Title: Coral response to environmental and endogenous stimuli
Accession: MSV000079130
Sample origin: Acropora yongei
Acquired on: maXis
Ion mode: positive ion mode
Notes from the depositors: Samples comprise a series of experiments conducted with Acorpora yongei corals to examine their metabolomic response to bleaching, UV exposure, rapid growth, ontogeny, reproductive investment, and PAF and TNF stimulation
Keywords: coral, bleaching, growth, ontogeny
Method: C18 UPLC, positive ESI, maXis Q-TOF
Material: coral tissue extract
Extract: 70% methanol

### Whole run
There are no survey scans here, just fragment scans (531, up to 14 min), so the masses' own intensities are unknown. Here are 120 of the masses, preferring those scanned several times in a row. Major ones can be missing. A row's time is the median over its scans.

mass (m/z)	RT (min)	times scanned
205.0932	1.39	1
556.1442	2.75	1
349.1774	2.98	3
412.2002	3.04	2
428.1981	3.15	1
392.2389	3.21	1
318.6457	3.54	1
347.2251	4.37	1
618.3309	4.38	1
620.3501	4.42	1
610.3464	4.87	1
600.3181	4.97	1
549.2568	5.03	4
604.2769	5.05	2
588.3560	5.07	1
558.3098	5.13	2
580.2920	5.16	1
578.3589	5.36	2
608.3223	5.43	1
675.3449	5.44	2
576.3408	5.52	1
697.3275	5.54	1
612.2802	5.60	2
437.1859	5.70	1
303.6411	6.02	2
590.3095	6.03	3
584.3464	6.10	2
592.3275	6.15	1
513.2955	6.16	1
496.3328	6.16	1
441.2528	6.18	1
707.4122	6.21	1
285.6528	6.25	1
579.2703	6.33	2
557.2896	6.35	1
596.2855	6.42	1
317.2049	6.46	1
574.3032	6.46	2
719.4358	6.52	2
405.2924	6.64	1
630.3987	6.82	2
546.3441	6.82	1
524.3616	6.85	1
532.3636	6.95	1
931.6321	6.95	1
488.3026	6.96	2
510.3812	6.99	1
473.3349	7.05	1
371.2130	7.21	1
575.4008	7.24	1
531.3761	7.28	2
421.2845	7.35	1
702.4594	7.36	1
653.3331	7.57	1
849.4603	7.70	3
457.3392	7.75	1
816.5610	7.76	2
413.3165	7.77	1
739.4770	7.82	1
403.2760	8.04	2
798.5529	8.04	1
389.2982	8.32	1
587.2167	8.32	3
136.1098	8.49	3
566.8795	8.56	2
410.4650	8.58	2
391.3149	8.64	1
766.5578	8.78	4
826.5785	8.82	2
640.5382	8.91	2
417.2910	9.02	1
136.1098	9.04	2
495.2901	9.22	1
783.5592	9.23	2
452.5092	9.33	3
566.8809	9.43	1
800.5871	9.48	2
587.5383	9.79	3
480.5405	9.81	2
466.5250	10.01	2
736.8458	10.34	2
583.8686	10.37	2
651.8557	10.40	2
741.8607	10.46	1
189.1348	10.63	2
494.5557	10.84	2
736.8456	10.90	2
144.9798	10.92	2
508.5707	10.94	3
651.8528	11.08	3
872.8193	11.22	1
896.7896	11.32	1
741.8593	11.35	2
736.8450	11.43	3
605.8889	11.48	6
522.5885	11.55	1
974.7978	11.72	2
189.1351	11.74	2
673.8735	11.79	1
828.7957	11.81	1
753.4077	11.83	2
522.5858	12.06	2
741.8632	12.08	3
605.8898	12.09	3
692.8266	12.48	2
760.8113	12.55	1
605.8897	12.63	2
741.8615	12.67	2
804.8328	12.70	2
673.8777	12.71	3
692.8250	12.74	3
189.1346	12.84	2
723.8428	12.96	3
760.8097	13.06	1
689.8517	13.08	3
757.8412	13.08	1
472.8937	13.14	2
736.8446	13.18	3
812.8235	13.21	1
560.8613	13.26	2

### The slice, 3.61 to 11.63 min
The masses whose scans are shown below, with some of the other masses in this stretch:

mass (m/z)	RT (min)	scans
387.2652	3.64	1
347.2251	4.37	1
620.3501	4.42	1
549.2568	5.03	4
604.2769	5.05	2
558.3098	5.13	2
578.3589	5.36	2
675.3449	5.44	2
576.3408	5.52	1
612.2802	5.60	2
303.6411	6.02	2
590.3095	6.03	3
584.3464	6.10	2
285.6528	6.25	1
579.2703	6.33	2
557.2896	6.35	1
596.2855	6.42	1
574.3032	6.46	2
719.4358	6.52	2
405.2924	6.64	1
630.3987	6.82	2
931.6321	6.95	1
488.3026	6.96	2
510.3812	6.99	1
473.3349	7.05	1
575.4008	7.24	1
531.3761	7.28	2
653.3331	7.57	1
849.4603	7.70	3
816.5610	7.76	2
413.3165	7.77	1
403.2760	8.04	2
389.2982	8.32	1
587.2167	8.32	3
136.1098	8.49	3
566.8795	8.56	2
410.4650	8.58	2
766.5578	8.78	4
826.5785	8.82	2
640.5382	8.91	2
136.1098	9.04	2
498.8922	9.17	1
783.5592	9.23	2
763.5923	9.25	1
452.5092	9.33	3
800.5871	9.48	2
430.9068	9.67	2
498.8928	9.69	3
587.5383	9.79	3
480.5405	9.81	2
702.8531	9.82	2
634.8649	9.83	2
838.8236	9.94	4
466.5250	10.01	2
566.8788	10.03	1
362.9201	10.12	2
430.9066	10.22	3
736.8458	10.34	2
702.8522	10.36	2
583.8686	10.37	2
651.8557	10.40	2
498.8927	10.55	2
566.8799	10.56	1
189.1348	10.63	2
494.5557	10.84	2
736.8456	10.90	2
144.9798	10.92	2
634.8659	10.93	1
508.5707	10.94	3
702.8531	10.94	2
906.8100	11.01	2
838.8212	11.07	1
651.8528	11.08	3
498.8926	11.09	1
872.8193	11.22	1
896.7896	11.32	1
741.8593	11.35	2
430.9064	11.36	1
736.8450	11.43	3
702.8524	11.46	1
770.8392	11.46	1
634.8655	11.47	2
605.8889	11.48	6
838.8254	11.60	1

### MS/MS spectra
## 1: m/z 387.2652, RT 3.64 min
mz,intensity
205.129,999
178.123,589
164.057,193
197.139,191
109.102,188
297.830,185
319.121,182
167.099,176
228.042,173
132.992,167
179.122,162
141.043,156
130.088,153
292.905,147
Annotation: Best ion formula, uncertain: C23H35N2O3+. Some main peaks are unassigned, so the spectrum may be mixed.

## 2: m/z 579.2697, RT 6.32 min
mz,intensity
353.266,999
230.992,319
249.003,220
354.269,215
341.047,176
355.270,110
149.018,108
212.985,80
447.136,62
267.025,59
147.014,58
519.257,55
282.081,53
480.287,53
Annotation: Best ion formula, uncertain: C28H45NaO9P+. Another ion of the same compound would help confirm this. (p = 0.82)

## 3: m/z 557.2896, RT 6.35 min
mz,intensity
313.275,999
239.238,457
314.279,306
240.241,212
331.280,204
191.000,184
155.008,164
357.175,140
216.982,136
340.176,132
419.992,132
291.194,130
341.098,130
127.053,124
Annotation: Best ion formula, uncertain: C28H46O9P+. Another ion of the same compound would help confirm this.

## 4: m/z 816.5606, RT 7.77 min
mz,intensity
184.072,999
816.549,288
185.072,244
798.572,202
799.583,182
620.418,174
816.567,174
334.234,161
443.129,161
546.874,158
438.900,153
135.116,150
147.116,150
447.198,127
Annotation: Best ion formula, uncertain: C47H79NO8P+. A better scan would help confirm this.

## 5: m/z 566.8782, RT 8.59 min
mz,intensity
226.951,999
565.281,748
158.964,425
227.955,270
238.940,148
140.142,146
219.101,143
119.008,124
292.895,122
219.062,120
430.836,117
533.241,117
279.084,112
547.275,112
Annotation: Reads as inorganic or metal-containing ion. A better scan would help confirm this. (p = 0.71)

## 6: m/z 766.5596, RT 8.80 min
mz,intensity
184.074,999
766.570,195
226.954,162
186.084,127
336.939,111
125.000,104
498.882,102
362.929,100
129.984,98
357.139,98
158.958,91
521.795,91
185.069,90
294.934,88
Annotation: Tentatively the lipid PC 32:0;O2 (C40H80NO10P, [M+H]+). A better scan would help confirm this. (p = 0.65).
Peaks:
125.000 C2H6O4P+

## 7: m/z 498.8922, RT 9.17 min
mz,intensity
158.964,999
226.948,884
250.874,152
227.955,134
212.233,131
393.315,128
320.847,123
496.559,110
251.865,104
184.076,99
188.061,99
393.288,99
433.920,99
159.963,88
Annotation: Reads as inorganic or metal-containing ion. A better scan would help confirm this. (p = 0.73)

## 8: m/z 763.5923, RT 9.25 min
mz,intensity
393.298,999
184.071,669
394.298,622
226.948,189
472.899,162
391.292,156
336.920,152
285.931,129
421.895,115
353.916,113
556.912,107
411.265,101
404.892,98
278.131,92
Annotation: Tentatively the lipid PC 33:1 (C41H80NO8P, [M+NH4]+). (p = 0.58).
Peaks:
184.071 C5H15NO4P+

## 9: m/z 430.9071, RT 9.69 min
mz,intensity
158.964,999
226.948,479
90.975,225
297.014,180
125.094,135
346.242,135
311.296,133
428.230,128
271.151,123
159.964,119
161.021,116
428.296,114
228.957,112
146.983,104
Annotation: Reads as inorganic or metal-containing ion. A better scan would help confirm this. (p = 0.68)

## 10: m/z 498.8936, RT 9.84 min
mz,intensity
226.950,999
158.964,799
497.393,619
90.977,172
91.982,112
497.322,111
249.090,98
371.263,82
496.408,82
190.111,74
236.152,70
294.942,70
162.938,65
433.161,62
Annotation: Reads as inorganic or metal-containing ion. A better scan would help confirm this. (p = 0.52)

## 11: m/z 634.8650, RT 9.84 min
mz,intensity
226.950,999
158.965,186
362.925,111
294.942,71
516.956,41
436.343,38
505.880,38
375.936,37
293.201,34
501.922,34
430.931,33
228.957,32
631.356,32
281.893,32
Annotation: Reads as inorganic or metal-containing ion. (p = 0.80)

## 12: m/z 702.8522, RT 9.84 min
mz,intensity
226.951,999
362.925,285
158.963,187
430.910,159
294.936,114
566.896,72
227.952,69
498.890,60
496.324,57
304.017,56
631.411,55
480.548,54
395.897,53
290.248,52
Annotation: Likely salt cluster ion: C7H14O21P2Na9+. A better scan would help confirm this. (p = 0.77)

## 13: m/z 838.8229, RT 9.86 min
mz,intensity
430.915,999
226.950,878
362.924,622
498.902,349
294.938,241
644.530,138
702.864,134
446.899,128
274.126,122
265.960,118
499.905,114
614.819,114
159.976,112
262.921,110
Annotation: Likely salt cluster ion: C9H11N2O25Na11K+. A better scan would help confirm this. (p = 0.58)

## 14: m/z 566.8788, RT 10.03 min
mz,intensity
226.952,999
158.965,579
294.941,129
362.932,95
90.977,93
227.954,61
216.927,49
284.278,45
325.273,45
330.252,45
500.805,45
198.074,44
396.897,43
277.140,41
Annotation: Reads as inorganic or metal-containing ion. (p = 0.80)

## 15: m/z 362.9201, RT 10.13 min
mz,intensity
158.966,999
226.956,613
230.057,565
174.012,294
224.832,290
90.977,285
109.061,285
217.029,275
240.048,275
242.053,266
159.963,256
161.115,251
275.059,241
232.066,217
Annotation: Reads as inorganic or metal-containing ion. A better scan would help confirm this. (p = 0.60)

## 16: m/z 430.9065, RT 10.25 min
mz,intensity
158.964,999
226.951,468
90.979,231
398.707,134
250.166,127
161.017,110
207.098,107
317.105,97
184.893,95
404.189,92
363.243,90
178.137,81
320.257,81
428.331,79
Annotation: Reads as inorganic or metal-containing ion. A better scan would help confirm this. (p = 0.69)

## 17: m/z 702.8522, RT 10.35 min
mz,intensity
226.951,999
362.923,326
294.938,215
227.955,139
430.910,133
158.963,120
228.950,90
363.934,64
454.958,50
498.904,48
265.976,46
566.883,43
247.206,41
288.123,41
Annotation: Likely salt cluster ion: C7H14O21P2Na9+. A better scan would help confirm this. (p = 0.70)

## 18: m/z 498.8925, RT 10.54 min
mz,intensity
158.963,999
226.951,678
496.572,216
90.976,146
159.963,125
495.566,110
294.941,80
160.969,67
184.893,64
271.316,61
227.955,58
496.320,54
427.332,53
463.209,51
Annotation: Reads as inorganic or metal-containing ion. (p = 0.80)

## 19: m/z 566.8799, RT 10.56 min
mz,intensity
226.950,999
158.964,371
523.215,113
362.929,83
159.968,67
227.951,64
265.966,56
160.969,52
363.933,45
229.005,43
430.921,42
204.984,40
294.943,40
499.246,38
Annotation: Reads as inorganic or metal-containing ion. (p = 0.80)

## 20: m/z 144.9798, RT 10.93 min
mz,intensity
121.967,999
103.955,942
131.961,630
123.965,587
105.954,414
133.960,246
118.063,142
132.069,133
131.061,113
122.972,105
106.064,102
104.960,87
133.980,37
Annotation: Reads as inorganic or metal-containing ion. (p = 0.80)

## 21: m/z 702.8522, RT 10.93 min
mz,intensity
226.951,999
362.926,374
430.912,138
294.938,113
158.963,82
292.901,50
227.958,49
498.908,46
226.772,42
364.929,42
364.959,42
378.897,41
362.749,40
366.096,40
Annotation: Likely salt cluster ion: C7H14O21P2Na9+. A better scan would help confirm this. (p = 0.69)

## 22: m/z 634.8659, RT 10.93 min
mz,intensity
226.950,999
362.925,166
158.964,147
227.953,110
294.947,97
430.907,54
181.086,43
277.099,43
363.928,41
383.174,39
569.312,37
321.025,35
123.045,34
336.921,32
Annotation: Reads as inorganic or metal-containing ion. (p = 0.80)

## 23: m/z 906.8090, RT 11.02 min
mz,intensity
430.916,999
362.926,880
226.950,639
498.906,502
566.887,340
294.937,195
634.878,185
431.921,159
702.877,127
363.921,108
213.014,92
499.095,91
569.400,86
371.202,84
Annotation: Likely salt cluster ion: C10H15O27S2Na12+. A better scan would help confirm this. (p = 0.57)

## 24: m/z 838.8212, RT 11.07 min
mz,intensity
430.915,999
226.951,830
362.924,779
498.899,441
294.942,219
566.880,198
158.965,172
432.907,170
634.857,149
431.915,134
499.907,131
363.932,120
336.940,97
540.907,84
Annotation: Likely salt cluster ion: C9H11N2O25Na11K+. A better scan would help confirm this. (p = 0.59)

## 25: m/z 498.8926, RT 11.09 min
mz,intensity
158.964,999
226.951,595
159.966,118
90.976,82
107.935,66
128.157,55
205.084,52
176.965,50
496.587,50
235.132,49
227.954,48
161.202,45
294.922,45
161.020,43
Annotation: Reads as inorganic or metal-containing ion. (p = 0.80)

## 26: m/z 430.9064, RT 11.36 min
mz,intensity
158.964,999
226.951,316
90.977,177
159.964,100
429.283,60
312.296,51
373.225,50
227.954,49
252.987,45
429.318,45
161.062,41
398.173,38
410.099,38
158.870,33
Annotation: Reads as inorganic or metal-containing ion. (p = 0.80)

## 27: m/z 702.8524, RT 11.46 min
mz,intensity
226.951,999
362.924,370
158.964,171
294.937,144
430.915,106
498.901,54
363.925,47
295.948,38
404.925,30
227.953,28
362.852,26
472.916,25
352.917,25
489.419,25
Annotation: Likely salt cluster ion: C7H9N2O21Na9K+. (p = 0.57)

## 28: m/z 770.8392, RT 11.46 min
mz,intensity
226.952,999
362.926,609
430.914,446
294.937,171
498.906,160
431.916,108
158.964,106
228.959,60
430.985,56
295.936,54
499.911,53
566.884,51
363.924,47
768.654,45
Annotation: Likely salt cluster ion: C11H7O18F6Na10+. (p = 0.90)

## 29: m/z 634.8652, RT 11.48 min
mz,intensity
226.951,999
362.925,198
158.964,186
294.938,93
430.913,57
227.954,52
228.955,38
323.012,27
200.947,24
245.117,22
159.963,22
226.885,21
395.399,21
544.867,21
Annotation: Reads as inorganic or metal-containing ion. (p = 0.80)

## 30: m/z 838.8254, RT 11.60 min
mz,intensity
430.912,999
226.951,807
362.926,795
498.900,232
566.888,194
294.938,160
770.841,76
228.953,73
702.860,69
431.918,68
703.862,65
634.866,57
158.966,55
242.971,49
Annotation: Likely salt cluster ion: C9H8O17F12P2Na7+. A better scan would help confirm this. (p = 0.61)

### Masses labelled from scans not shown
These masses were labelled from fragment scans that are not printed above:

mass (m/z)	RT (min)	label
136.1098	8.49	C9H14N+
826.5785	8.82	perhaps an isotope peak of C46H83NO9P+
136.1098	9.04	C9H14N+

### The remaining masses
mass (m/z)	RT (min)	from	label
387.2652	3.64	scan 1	tentatively C23H35N2O3+ (the spectrum may be mixed)
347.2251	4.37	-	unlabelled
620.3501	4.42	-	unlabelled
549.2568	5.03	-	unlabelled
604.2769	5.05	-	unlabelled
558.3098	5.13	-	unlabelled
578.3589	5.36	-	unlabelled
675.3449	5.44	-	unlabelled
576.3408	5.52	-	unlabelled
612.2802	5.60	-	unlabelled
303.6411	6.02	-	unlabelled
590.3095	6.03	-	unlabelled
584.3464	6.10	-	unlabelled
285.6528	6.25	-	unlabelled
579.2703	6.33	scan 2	tentatively C28H45NaO9P+
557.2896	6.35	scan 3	tentatively C28H46O9P+
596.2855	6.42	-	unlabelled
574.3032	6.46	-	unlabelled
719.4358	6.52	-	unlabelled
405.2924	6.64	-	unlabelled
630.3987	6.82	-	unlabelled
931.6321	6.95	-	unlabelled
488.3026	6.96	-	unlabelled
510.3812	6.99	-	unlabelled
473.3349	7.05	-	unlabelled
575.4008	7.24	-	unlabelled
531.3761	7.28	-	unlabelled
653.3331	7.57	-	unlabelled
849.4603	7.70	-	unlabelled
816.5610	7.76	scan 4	tentatively C47H79NO8P+
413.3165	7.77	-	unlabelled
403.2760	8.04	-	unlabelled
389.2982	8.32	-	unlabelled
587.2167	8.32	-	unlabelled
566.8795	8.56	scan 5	probably an inorganic or metal-containing ion
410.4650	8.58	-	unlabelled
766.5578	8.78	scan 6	tentatively PC 32:0;O2, C40H80NO10P [M+H]+
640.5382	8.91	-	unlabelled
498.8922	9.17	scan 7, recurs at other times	probably an inorganic or metal-containing ion (perhaps background, or a peak's tail)
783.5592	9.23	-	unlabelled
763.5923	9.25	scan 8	tentatively PC 33:1, C41H80NO8P [M+NH4]+
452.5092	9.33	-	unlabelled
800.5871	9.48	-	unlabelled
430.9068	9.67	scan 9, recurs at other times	probably an inorganic or metal-containing ion (perhaps background, or a peak's tail)
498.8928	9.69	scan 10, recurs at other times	probably an inorganic or metal-containing ion (perhaps background, or a peak's tail)
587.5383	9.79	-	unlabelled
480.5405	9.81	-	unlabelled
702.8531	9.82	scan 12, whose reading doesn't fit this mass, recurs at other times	unlabelled (perhaps background, or a peak's tail)
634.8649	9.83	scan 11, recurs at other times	probably an inorganic or metal-containing ion (perhaps background, or a peak's tail)
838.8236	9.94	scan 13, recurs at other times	probably a salt cluster ion (perhaps background, or a peak's tail)
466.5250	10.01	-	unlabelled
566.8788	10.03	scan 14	probably an inorganic or metal-containing ion
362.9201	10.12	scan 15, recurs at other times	probably an inorganic or metal-containing ion (perhaps background, or a peak's tail)
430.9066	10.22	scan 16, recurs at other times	probably an inorganic or metal-containing ion (perhaps background, or a peak's tail)
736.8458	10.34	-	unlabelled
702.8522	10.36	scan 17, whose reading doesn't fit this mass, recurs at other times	unlabelled (perhaps background, or a peak's tail)
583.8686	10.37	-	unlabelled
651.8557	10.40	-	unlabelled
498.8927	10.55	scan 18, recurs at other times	probably an inorganic or metal-containing ion (perhaps background, or a peak's tail)
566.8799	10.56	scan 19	probably an inorganic or metal-containing ion
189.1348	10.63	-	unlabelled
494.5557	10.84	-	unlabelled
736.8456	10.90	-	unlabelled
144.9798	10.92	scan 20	probably an inorganic or metal-containing ion
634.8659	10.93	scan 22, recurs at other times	probably an inorganic or metal-containing ion (perhaps background, or a peak's tail)
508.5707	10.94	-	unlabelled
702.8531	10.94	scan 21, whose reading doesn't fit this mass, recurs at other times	unlabelled (perhaps background, or a peak's tail)
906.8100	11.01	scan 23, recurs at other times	probably a salt cluster ion (perhaps background, or a peak's tail)
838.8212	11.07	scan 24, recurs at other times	probably a salt cluster ion (perhaps background, or a peak's tail)
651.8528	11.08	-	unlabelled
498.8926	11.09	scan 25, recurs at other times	probably an inorganic or metal-containing ion (perhaps background, or a peak's tail)
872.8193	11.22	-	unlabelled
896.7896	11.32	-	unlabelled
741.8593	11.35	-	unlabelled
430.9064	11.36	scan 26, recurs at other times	probably an inorganic or metal-containing ion (perhaps background, or a peak's tail)
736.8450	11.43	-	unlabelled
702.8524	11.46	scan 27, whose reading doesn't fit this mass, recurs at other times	unlabelled (perhaps background, or a peak's tail)
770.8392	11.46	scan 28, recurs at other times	probably a salt cluster ion (perhaps background, or a peak's tail)
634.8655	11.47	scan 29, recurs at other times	probably an inorganic or metal-containing ion (perhaps background, or a peak's tail)
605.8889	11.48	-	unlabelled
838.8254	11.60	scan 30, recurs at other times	probably a salt cluster ion (perhaps background, or a peak's tail)